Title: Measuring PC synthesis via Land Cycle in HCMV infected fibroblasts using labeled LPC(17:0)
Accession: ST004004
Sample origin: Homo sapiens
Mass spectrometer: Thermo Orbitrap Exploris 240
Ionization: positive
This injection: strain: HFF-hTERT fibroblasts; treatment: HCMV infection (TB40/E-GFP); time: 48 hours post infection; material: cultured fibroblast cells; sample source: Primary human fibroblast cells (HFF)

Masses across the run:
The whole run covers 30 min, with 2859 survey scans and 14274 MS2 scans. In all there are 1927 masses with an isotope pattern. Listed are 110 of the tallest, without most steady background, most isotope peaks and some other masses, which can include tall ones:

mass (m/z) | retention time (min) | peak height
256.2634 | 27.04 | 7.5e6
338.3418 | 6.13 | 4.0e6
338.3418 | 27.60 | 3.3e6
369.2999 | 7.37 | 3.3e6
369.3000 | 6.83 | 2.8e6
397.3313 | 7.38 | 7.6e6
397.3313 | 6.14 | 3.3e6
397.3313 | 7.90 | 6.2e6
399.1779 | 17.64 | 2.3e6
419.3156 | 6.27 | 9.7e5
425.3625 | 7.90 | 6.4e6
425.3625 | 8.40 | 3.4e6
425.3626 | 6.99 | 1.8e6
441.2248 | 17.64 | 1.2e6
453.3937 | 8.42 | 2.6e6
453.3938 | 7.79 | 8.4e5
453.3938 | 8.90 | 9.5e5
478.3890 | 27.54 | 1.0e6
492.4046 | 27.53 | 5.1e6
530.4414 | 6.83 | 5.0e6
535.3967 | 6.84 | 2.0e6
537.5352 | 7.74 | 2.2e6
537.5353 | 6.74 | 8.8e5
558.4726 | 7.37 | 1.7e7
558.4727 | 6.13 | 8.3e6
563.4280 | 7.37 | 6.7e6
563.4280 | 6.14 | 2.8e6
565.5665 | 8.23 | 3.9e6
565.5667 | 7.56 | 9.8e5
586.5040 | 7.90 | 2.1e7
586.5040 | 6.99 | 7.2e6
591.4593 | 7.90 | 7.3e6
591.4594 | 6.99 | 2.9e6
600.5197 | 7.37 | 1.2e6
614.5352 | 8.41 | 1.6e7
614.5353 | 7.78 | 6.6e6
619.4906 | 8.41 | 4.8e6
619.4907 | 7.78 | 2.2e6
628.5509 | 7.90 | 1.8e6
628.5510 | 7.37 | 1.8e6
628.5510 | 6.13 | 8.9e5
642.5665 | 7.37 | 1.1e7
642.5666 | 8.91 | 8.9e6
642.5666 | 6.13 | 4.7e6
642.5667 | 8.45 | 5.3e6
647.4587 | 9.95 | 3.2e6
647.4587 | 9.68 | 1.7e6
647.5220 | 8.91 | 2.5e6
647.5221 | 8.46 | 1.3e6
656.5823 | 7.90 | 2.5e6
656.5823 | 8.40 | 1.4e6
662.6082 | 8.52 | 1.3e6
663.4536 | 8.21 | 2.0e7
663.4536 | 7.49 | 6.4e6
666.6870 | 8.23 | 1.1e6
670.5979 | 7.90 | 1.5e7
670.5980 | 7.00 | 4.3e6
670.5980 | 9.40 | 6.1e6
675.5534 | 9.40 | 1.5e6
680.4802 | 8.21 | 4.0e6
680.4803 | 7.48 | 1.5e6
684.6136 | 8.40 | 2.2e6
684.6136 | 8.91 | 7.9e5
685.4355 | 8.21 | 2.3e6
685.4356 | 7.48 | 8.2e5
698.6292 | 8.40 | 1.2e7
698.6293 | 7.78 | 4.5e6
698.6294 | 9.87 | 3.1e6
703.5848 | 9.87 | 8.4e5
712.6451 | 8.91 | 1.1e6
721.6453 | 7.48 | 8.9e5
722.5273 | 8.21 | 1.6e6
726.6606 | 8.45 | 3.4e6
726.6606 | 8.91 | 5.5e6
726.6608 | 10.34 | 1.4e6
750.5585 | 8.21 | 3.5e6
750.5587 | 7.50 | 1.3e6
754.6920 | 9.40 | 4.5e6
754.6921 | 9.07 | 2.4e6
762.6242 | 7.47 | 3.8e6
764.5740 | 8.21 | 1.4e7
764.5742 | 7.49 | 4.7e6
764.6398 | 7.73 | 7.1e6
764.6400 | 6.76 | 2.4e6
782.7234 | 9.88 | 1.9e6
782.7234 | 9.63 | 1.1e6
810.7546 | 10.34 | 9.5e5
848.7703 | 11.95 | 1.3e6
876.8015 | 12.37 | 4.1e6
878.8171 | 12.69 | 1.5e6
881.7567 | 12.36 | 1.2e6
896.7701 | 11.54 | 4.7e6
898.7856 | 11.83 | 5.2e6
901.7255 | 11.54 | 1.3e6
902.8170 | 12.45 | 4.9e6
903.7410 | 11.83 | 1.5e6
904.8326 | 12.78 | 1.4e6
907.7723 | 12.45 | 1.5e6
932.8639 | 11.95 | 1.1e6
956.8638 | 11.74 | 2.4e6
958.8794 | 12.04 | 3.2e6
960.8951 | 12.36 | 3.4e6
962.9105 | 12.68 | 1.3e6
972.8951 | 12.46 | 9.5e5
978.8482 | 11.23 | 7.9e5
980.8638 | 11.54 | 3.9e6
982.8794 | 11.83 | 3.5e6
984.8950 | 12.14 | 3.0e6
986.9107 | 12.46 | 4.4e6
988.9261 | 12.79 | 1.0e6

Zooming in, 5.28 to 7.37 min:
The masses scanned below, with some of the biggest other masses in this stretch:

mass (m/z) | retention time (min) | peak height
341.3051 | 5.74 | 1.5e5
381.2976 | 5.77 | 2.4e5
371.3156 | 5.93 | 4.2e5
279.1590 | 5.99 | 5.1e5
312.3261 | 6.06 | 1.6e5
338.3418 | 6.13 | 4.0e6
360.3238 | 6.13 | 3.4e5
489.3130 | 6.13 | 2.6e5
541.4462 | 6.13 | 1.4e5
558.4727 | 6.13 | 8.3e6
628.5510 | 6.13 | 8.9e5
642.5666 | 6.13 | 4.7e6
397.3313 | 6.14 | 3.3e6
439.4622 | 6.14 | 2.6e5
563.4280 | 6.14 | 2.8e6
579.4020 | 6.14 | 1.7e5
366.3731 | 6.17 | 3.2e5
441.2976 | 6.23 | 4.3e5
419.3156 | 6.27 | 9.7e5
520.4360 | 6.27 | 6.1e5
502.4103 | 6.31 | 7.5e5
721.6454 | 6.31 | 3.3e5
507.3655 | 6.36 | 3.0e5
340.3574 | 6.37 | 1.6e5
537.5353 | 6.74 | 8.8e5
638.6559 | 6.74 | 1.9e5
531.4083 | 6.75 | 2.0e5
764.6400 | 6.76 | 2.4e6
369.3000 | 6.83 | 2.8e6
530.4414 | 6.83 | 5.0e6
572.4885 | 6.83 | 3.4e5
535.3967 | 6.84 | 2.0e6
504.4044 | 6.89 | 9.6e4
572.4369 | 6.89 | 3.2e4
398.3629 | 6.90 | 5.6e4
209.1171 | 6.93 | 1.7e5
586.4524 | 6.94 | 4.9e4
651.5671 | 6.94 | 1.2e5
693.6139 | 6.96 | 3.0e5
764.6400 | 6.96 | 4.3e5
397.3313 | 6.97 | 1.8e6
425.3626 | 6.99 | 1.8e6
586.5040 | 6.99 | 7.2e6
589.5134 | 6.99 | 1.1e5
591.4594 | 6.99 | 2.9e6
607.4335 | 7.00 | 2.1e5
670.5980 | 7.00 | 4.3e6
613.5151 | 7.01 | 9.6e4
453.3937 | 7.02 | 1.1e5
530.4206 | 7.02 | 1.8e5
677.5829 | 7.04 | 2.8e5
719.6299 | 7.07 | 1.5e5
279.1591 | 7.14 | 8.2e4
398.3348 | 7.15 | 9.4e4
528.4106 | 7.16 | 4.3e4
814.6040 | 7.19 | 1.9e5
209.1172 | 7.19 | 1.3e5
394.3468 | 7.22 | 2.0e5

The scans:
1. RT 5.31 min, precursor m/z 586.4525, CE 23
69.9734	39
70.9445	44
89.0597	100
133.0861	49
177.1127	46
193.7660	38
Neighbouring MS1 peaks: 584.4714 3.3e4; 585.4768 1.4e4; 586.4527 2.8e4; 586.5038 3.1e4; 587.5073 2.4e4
Best ion formula, uncertain: C29H64NO10+. The spectrum may be mixed.
Fragment ions:
  177.1127: C8H17O4+
  133.0861: C6H13O3+
  89.0597: C4H9O2+

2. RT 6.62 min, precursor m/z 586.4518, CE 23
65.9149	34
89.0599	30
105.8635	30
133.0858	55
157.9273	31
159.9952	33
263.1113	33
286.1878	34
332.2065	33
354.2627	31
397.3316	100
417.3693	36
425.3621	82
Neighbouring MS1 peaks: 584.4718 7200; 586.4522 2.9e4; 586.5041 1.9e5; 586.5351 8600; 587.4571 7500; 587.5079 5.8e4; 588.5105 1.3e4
Best ion formula, uncertain: C29H64NO10+. This spectrum alone may not be enough to confirm it. The spectrum may be mixed.

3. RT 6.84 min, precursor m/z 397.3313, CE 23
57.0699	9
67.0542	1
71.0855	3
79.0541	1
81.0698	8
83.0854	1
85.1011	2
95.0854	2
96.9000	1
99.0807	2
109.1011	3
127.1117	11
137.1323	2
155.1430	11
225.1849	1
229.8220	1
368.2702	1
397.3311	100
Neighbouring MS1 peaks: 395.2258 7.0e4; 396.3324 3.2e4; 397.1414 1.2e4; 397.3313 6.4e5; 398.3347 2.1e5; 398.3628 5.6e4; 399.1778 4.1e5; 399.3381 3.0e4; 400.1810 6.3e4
The ion is C24H45O4+. Likely class: Fatty Acyls. Possibly formed in the source.
Fragment ions:
  397.3311: precursor
  225.1849: C14H25O2+
  155.1430: C10H19O+
  137.1323: C10H17+
  127.1117: C8H15O+
  109.1011: C8H13+
  99.0807: C6H11O+
  95.0854: C7H11+
  85.1011: C6H13+
  83.0854: C6H11+
  81.0698: C6H9+
  79.0541: C6H7+
  71.0855: C5H11+
  67.0542: C5H7+
  57.0699: C4H9+

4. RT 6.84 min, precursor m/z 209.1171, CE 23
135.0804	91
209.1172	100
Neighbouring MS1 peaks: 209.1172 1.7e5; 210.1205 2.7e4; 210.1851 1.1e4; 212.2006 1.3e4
The ion is C12H17O3+.
Fragment ions:
  209.1172: precursor
  135.0804: C9H11O+ (loss of C3H6O2)

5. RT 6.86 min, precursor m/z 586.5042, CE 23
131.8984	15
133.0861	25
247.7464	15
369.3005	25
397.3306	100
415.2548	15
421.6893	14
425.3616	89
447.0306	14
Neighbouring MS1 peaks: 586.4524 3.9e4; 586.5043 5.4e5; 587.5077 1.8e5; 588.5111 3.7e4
Ion C34H68NO6+, likely [M+NH4]+ of C34H64O6; structure open. Likely class: Glycerolipids.
Fragment ions:
  425.3616: C26H49O4+
  397.3306: C24H45O4+
  369.3005: C22H41O4+

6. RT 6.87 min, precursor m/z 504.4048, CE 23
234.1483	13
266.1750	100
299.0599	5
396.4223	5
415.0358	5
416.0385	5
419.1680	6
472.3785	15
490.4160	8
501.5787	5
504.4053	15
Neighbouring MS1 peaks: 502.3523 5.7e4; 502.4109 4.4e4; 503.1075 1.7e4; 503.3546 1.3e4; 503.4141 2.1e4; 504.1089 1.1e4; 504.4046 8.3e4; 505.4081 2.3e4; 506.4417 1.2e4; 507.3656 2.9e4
Losses from the precursor: CH4O to 472.3785. Candidate ion formulas, none certain: C31H54NO4+, score 0.85. The first would be C31H53NO4 as [M+H]+. Under C31H54NO4+: peaks explained: 472.3785 C30H50NO3+, 266.1750 C15H24NO3+, 234.1483 C14H20NO2+.

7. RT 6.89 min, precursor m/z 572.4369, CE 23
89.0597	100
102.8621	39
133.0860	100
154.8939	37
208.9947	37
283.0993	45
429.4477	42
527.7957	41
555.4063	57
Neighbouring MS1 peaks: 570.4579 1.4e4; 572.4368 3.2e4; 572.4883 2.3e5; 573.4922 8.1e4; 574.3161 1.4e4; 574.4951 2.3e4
Best ion formula, uncertain: C28H62NO10+. The spectrum may be mixed.

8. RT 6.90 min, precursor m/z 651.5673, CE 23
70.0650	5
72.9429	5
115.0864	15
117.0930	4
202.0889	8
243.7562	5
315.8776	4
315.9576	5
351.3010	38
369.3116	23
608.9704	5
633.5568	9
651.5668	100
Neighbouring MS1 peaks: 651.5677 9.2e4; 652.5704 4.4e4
Losses from the precursor: H2O to 633.5568. Candidate ion formulas, none certain: C39H75N2O5+, score 0.96. The first would be C39H74N2O5 as [M+H]+. Under C39H75N2O5+: assigned ions: 633.5568 C39H73N2O4+, 369.3116 C21H41N2O3+, 351.3010 C21H39N2O2+, 115.0864 C5H11N2O+, 70.0650 C4H8N+.

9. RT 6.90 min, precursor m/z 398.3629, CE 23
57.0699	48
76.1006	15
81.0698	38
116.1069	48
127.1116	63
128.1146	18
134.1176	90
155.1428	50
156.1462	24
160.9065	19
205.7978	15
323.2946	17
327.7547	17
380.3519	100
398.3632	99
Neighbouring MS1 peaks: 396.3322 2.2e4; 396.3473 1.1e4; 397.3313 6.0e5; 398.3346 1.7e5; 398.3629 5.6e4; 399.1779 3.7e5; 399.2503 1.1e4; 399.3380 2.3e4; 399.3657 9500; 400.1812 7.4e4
A weak lead: FA 18:1 amide of diisopropanolamine, C24H47NO3, [M+H]+. The spectrum may be mixed.
Fragment ions:
  398.3632: precursor
  380.3519: C24H46NO2+ (loss of H2O)
  323.2946: C21H39O2+ (loss of C3H9NO)
  155.1428: C10H19O+
  134.1176: C6H16NO2+
  127.1116: C8H15O+
  116.1069: C6H14NO+
  81.0698: C6H9+
  57.0699: C4H9+

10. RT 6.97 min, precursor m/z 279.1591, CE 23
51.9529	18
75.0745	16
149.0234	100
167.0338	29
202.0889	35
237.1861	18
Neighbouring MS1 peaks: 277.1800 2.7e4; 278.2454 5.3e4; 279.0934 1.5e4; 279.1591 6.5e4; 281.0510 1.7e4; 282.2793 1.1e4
The ion is C16H23O4+. Likely class: Benzene and substituted derivatives. Possibly formed in the source.
Fragment ions:
  167.0338: C8H7O4+
  149.0234: C8H5O3+

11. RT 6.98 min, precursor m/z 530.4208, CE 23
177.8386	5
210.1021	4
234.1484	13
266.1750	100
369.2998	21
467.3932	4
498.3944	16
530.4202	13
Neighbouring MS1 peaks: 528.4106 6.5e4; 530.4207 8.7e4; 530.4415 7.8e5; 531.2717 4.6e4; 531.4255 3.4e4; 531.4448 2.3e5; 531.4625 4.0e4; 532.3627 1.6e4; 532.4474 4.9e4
Ion C33H56NO4+, likely [M+H]+ of C33H55NO4; structure open. The spectrum may be mixed.
Fragment ions:
  530.4202: precursor
  498.3944: C32H52NO3+ (loss of CH4O)
  369.2998: C22H41O4+
  266.1750: C15H24NO3+
  234.1484: C14H20NO2+

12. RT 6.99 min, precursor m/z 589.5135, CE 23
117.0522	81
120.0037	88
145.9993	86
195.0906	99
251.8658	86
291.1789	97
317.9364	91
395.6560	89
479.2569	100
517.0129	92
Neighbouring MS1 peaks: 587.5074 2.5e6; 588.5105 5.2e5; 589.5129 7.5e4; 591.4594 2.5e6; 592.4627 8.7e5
Best ion formula, uncertain: C33H69N2O6+. Another ion of the same compound would help confirm this. Some main peaks are unassigned, so the spectrum may be mixed.

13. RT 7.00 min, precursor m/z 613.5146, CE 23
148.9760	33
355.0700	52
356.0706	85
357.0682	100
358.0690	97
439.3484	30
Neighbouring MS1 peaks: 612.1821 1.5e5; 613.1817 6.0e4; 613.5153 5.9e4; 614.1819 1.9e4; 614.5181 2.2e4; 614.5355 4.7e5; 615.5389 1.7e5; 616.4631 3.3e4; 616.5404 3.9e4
Best ion formula, uncertain: C38H70NaO4+. Another ion of the same compound would help confirm this. Some main peaks are unassigned, so the spectrum may be mixed. The spectrum may be mixed.

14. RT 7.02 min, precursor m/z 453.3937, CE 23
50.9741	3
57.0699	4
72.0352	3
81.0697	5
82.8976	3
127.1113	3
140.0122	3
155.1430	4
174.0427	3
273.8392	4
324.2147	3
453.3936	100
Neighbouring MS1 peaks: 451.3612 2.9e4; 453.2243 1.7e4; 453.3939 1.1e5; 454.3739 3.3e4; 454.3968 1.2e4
The ion is C28H53O4+. This scan alone may not settle the call.

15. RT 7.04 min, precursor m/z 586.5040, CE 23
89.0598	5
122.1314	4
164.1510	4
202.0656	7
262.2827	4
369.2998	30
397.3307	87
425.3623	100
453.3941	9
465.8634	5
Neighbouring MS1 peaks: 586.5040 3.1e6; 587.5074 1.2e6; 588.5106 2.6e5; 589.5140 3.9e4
Ion C34H68NO6+, likely [M+NH4]+ of C34H64O6; structure open. Likely class: Glycerolipids.
Fragment ions:
  453.3941: C28H53O4+
  425.3623: C26H49O4+
  397.3307: C24H45O4+
  369.2998: C22H41O4+

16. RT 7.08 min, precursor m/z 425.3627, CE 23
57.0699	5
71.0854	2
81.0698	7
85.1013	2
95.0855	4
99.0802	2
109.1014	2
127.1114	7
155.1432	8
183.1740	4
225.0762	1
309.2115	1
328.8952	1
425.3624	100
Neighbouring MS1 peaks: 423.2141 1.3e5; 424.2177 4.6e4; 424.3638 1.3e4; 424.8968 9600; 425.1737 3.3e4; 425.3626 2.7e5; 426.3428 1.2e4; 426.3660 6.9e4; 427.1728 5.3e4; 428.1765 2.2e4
This mass peaks at the same time as that of scan 5, which has this ion among its fragments, so it may be a piece broken off in the ion source. Without that clue: The ion is C26H49O4+. Possibly formed in the source.
Fragment ions:
  425.3624: precursor
  183.1740: C12H23O+
  155.1432: C10H19O+
  127.1114: C8H15O+
  109.1014: C8H13+
  99.0802: C6H11O+
  95.0855: C7H11+
  85.1013: C6H13+
  81.0698: C6H9+
  71.0854: C5H11+
  57.0699: C4H9+

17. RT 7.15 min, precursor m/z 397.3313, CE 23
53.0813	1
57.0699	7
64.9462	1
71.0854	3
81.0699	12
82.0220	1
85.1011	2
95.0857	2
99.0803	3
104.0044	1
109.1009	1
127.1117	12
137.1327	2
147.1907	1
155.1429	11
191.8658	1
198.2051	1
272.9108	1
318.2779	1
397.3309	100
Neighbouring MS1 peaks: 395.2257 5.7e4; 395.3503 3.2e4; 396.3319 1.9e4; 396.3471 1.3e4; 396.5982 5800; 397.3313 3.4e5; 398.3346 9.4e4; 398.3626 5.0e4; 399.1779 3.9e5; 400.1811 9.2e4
The ion is C24H45O4+.
Fragment ions:
  397.3309: precursor
  155.1429: C10H19O+
  137.1327: C10H17+
  127.1117: C8H15O+
  109.1009: C8H13+
  99.0803: C6H11O+
  95.0857: C7H11+
  85.1011: C6H13+
  81.0699: C6H9+
  71.0854: C5H11+
  57.0699: C4H9+

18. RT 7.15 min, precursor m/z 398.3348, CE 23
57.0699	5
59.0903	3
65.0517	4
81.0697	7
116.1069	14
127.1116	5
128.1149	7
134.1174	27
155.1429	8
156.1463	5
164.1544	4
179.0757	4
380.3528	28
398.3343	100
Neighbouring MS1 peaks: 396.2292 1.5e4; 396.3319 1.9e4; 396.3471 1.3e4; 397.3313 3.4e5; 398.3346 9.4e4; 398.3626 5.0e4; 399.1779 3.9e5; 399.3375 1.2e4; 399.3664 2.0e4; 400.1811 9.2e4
The ion is C24H45O4+. What was isolated is the M+1 isotope of that ion.

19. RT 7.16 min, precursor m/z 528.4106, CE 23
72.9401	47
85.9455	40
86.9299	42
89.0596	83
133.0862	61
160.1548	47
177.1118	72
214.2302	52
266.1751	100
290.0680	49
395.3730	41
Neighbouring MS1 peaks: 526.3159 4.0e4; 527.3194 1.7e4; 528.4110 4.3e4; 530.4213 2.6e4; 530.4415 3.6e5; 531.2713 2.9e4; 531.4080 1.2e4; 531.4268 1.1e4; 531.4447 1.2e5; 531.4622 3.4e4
Best ion formula, uncertain: C26H58NO9+.

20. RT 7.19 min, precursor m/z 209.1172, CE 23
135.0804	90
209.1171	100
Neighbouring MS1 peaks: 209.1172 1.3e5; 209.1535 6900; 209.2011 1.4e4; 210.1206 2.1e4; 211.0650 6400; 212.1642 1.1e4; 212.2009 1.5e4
The ion is C12H17O3+.
Fragment ions:
  209.1171: precursor
  135.0804: C9H11O+ (loss of C3H6O2)

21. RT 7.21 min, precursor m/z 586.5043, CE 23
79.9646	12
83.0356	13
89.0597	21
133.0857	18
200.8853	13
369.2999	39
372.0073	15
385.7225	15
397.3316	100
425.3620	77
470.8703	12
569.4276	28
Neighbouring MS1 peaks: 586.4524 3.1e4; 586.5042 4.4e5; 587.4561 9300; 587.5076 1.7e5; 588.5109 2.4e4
Best ion formula, uncertain: C34H68NO6+.
Fragment ions:
  425.3620: C26H49O4+
  397.3316: C24H45O4+
  369.2999: C22H41O4+

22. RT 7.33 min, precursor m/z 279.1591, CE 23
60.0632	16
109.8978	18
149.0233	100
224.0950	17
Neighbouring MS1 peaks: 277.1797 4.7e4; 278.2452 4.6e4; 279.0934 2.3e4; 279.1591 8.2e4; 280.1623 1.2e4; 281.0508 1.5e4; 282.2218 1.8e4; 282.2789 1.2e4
The ion is C16H23O4+. Likely class: Benzene and substituted derivatives.
Ranked candidates for C16H22O4 [M+H]+:
  Dibutyl phthalate, CCCCOC(=O)c1ccccc1C(=O)OCCCC, p=26%
  Diisobutyl phthalate, CC(C)COC(=O)c1ccccc1C(=O)OCC(C)C, p=4%
  Octyl hydrogen phthalate, CCCCCCCCOC(=O)c1ccccc1C(=O)O, p=4%
  something else, p=66%
Fragment ions:
  149.0233: C8H5O3+

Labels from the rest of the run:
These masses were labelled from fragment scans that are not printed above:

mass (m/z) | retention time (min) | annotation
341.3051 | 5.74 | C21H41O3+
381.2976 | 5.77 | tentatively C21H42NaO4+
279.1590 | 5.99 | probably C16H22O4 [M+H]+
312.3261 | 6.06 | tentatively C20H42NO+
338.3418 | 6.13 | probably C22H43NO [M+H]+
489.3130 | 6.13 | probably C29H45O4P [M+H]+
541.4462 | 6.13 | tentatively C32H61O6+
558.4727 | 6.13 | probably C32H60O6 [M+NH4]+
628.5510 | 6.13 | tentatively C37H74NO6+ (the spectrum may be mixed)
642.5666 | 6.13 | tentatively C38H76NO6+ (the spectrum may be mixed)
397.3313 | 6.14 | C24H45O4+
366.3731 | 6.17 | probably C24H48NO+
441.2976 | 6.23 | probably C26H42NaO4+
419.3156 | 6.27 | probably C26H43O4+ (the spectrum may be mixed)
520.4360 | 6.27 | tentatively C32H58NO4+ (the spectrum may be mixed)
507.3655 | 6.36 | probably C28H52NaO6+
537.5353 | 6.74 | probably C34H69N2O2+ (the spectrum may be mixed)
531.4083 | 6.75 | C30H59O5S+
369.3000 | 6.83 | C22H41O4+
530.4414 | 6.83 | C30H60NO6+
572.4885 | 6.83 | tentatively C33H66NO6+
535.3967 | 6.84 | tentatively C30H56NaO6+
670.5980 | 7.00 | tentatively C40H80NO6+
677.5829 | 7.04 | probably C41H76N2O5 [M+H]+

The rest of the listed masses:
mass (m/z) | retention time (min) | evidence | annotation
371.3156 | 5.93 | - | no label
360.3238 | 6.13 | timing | probably [M+Na]+ of the molecule that gives 338.3418 (C22H43NO)
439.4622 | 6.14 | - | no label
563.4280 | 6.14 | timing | probably [M+Na]+ of the molecule that gives 558.4727 (C32H60O6)
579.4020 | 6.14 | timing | probably [M+K]+ of the molecule that gives 558.4727 (C32H60O6)
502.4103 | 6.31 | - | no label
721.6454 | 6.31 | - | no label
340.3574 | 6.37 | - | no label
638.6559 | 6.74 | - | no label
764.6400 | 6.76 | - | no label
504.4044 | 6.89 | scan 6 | no label
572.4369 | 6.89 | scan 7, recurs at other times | tentatively C28H62NO10+ (the spectrum may be mixed) (perhaps background, or a peak's tail)
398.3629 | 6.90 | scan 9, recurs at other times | tentatively FA 18:1 amide of diisopropanolamine, C24H47NO3 [M+H]+ (the spectrum may be mixed), usually a lab contaminant (perhaps background, or a peak's tail)
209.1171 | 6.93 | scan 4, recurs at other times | C12H17O3+ (perhaps background, or a peak's tail)
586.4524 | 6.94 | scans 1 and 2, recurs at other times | tentatively C29H64NO10+ (the spectrum may be mixed) (perhaps background, or a peak's tail)
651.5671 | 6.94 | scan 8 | no label
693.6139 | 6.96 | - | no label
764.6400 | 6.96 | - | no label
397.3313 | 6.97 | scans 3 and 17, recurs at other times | C24H45O4+ (perhaps background, or a peak's tail)
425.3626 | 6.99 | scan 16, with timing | C26H49O4+, probably an in-source fragment of the molecule that gives 586.5040 (C34H64O6)
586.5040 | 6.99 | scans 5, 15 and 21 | probably C34H64O6 [M+NH4]+
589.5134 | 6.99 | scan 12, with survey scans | probably an isotope peak of 586.5040, and not the ion that its scan alone suggests
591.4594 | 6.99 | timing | probably [M+Na]+ of the molecule that gives 586.5040 (C34H64O6)
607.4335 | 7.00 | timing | probably [M+K]+ of the molecule that gives 586.5040 (C34H64O6)
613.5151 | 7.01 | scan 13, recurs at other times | tentatively C38H70NaO4+ (the spectrum may be mixed) (perhaps background, or a peak's tail)
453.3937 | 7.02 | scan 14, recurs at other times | probably C28H53O4+ (perhaps background, or a peak's tail)
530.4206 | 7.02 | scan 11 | probably C33H55NO4 [M+H]+ (the spectrum may be mixed)
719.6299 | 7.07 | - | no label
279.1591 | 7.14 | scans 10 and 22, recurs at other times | C16H23O4+ (perhaps background, or a peak's tail)
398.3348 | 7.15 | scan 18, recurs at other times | perhaps an isotope peak of C24H45O4+ (perhaps background, or a peak's tail)
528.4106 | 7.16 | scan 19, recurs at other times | tentatively C26H58NO9+ (perhaps background, or a peak's tail)
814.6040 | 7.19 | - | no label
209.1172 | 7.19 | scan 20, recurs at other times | C12H17O3+ (perhaps background, or a peak's tail)
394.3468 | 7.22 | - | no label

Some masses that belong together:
- At 6.13 min, 3 masses probably come from one molecule, C32H60O6: 558.4727 [M+NH4]+, 563.4280 [M+Na]+ and 579.4020 [M+K]+.
- At 6.13 min, 2 masses probably come from one molecule, C22H43NO: 338.3418 [M+H]+ and 360.3238 [M+Na]+.
- At 6.99 min, 4 masses probably come from one molecule, C34H64O6: 586.5040 [M+NH4]+, 591.4594 [M+Na]+, 607.4335 [M+K]+ and 425.3626 fragment.